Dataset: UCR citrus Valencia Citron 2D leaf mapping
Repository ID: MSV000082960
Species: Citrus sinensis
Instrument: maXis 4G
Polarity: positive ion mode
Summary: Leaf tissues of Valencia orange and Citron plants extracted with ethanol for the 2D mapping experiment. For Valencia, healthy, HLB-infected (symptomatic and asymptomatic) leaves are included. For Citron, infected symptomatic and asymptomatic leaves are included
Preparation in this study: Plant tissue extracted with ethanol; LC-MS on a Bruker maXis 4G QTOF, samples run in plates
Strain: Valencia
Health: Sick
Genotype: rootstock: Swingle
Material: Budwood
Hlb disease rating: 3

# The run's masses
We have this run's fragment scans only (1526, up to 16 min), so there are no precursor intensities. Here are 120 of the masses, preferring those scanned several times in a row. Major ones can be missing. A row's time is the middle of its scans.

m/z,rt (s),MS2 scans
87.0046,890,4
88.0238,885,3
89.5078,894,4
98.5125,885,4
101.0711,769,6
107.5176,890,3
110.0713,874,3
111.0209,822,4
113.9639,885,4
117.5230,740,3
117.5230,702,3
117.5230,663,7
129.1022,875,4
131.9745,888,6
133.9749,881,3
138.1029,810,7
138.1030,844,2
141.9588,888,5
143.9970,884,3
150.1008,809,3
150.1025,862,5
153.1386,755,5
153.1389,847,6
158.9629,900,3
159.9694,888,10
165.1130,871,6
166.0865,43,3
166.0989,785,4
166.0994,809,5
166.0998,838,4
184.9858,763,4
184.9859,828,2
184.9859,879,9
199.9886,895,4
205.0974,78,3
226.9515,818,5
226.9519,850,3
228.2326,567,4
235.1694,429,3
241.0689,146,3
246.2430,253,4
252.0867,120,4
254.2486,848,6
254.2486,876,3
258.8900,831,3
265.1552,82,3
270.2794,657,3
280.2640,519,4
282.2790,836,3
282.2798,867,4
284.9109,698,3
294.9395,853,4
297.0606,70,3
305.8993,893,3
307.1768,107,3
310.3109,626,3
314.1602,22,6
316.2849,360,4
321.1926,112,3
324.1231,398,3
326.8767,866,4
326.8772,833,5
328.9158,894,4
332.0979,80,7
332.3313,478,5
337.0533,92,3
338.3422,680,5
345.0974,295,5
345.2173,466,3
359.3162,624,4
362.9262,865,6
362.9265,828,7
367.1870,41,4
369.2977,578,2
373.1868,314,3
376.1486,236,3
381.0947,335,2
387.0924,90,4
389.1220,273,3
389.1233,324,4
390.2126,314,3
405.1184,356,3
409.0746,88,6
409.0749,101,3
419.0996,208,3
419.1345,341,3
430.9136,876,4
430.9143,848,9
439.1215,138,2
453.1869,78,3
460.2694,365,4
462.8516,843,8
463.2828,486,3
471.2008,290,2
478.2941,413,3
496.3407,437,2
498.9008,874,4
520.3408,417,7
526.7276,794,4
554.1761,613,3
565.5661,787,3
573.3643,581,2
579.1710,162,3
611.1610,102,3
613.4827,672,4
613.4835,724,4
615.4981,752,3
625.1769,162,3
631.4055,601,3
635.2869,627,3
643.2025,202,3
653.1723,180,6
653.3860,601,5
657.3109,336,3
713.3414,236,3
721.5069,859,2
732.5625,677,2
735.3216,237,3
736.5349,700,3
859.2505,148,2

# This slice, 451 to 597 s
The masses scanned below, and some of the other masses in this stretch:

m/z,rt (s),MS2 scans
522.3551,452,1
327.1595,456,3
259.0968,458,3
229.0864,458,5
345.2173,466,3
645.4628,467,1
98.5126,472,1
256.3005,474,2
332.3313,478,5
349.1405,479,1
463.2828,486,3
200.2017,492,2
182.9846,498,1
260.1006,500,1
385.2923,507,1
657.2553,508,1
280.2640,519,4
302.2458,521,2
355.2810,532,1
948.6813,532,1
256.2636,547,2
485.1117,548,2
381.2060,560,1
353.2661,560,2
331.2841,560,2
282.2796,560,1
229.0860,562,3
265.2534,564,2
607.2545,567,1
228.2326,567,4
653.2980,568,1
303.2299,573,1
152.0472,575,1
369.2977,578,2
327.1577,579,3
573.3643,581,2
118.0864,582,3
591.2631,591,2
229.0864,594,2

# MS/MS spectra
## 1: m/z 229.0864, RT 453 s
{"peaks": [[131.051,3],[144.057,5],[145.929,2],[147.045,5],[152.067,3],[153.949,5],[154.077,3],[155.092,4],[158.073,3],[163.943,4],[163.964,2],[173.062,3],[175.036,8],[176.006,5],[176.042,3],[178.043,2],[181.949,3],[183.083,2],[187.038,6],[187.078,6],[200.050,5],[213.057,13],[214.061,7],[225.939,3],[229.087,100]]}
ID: Ion formula C14H13O3+; adduct and structure open.

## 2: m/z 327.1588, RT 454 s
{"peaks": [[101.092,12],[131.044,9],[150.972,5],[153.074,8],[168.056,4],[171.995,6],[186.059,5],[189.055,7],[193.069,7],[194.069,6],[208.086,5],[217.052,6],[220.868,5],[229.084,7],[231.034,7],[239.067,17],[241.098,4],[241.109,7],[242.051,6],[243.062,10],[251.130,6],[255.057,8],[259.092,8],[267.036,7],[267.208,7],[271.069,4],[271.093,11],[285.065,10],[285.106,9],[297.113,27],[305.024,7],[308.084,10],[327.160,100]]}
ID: Ion C20H23O4+, likely [M+H]+ of C20H22O4; structure open.

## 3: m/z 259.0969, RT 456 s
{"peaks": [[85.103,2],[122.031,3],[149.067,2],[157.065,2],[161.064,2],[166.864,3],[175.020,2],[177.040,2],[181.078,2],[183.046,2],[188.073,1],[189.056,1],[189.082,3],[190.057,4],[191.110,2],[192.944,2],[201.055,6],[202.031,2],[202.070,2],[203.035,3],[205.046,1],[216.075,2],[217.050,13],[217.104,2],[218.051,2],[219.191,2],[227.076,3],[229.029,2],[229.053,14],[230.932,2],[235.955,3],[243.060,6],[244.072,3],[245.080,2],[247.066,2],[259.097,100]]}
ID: Ion formula C15H15O4+; adduct and structure open.

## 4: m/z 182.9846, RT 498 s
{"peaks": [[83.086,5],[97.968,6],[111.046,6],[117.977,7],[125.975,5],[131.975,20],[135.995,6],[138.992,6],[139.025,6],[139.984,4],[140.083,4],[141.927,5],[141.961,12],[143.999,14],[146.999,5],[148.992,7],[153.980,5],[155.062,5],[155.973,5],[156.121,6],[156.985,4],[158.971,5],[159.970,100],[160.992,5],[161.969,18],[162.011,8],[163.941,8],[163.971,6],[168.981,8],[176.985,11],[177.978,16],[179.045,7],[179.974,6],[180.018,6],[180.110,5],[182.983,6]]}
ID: Likely inorganic or metal-containing ion. A better scan would help confirm this.

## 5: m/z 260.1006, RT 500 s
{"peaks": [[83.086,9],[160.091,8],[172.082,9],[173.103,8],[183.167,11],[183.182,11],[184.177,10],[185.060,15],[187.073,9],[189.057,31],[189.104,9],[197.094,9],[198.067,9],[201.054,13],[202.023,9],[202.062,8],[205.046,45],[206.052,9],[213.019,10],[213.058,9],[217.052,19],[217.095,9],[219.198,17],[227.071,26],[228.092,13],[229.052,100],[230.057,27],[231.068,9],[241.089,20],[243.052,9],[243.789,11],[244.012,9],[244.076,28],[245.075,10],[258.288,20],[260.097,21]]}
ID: Ion formula probably C15H15O4+. The selected precursor is its M+1 isotope peak.

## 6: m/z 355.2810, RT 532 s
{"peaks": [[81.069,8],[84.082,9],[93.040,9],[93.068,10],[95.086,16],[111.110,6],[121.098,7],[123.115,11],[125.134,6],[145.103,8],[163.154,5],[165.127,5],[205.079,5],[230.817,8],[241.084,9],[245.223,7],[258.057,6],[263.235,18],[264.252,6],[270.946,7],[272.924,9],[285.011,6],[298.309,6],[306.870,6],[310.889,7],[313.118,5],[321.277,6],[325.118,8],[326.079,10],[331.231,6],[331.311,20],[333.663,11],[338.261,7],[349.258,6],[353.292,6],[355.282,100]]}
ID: Low-mass fragments fit 163.154 C6H19N4O+, 95.086 C7H11+.

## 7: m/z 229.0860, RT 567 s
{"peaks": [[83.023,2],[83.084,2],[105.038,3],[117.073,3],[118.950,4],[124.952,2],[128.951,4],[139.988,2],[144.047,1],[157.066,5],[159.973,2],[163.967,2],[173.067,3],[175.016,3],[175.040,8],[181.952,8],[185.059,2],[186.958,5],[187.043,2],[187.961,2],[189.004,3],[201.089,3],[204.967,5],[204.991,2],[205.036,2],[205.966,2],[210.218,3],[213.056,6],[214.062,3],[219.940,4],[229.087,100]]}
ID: Ion formula probably C14H13O3+.

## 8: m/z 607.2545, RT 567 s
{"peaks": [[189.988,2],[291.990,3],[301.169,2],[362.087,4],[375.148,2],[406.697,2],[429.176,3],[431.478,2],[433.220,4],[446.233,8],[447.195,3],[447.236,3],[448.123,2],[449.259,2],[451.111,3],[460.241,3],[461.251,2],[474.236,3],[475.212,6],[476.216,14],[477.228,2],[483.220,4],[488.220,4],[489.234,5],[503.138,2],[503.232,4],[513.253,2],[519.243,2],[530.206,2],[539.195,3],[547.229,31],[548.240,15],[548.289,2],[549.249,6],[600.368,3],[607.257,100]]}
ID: Losses from the precursor: C2H4O2 to 547.229, C5H8O4 to 475.212.

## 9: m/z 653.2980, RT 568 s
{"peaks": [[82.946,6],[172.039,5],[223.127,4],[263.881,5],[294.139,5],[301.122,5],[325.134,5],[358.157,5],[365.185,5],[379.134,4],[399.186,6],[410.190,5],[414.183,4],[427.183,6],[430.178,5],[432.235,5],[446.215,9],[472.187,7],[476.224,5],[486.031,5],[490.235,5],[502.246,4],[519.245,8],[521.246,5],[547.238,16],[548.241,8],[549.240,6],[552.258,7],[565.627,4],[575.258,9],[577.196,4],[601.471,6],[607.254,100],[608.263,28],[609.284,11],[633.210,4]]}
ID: Ion formula probably C37H41N4O7+.
Peak assignments: 172.039 C10H6NO2+ | 223.127 C8H19N2O5+ | 301.122 C21H17O2+ | 325.134 C22H17N2O+ | 379.134 C26H19O3+ | 476.224 C32H30NO3+ | 502.246 C33H32N3O2+ | 519.245 C30H35N2O6+ | 549.240 C34H33N2O5+ | 575.258 C36H35N2O5+ | 607.254 C35H35N4O6+

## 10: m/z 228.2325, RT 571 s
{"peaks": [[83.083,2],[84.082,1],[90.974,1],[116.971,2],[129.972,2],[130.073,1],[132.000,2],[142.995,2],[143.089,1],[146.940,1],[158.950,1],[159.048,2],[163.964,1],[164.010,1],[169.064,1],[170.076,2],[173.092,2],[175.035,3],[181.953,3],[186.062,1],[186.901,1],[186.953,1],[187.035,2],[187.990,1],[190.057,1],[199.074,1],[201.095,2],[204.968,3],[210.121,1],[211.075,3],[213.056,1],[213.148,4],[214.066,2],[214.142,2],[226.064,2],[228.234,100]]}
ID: Ion formula probably C14H30NO+. A better scan would help confirm this.

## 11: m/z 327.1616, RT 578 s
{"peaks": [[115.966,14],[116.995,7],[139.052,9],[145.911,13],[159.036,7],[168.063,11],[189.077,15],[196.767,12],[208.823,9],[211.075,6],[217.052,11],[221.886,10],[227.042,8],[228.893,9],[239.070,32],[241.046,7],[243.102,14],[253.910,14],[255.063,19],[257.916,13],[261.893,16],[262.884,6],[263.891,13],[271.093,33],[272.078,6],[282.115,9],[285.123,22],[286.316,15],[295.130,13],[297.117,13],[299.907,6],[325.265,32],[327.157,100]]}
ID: Ion formula C20H23O4+; adduct and structure open. A better scan would help confirm this. Some main peaks are unassigned, so the spectrum may be mixed.

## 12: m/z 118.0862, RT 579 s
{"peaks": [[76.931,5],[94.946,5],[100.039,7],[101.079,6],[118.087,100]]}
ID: Ion formula C5H12NO2+; adduct and structure open.

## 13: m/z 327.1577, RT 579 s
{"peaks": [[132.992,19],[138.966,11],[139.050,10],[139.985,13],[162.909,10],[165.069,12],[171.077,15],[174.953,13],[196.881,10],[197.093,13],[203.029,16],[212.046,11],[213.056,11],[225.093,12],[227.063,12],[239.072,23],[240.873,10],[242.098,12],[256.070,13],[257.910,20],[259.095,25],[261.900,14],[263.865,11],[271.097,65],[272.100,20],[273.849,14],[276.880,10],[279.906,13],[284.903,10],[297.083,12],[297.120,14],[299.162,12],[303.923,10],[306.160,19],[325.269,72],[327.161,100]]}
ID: Ion formula probably C20H23O4+. A better scan would help confirm this. Some main peaks are unassigned, so the spectrum may be mixed.

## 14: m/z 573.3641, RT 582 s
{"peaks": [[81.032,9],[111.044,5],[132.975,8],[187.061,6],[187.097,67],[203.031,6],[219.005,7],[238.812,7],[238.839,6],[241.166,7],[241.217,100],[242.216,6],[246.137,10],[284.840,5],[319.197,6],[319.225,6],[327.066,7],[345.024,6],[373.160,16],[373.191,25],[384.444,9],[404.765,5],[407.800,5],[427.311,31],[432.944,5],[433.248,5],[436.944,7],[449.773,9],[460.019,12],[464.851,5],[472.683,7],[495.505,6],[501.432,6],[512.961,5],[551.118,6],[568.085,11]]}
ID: Ion formula probably C30H53O10+.
Peak assignments: 111.044 C6H7O2+ | 187.061 C8H11O5+ | 187.097 C9H15O4+ | 241.217 C15H29O2+ | 319.225 C20H31O3+

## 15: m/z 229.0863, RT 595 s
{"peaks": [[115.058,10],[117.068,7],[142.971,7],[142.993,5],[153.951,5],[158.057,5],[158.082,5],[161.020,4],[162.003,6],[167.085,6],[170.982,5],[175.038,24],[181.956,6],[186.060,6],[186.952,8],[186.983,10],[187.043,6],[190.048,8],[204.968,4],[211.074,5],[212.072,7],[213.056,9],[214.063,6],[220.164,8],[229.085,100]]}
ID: Ion formula C14H13O3+; adduct and structure open.

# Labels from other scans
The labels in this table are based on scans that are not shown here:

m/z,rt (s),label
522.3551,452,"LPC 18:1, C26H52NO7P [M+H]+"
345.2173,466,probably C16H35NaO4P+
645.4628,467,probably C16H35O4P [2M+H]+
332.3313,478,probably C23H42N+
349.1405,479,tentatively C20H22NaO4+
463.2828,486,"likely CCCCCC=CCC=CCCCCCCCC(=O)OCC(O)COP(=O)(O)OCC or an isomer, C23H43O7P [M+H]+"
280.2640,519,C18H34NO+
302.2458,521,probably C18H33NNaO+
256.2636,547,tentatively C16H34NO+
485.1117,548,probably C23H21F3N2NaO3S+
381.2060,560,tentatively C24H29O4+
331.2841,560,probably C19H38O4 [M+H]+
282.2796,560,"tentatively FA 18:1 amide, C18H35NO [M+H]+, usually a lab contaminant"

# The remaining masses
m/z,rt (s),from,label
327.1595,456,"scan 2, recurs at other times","probably C20H22O4 [M+H]+ (perhaps background, or a peak's tail)"
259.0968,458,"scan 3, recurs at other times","probably C15H15O4+ (perhaps background, or a peak's tail)"
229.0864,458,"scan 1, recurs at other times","probably C14H13O3+ (perhaps background, or a peak's tail)"
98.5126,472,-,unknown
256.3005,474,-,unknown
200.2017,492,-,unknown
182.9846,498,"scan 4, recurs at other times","probably an inorganic or metal-containing ion (perhaps background, or a peak's tail)"
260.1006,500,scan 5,perhaps an isotope peak of C15H15O4+
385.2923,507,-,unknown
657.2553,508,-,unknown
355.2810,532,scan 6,unknown
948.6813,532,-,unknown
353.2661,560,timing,probably [M+Na]+ of the molecule that gives 331.2841 (C19H38O4)
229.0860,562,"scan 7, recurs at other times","tentatively C14H13O3+ (perhaps background, or a peak's tail)"
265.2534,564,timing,"probably [M+H-NH3]+ of the molecule that gives 282.2796 (tentatively FA 18:1 amide), usually a lab contaminant"
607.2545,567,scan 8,unknown
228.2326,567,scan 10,tentatively C14H30NO+
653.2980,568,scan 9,tentatively C37H41N4O7+
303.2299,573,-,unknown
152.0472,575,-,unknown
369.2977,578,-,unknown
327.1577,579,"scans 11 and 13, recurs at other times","probably C20H23O4+ (the spectrum may be mixed) (perhaps background, or a peak's tail)"
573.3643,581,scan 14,tentatively C30H53O10+
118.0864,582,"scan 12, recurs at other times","probably C5H12NO2+ (perhaps background, or a peak's tail)"
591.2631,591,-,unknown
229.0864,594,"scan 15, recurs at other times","probably C14H13O3+ (perhaps background, or a peak's tail)"

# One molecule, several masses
- At 560 s, 2 masses probably come from one molecule, C19H38O4: 331.2841 [M+H]+ and 353.2661 [M+Na]+.
- At 560 s, 2 masses probably come from one molecule, tentatively FA 18:1 amide (C18H35NO), usually a lab contaminant: 282.2796 [M+H]+ and 265.2534 [M+H-NH3]+.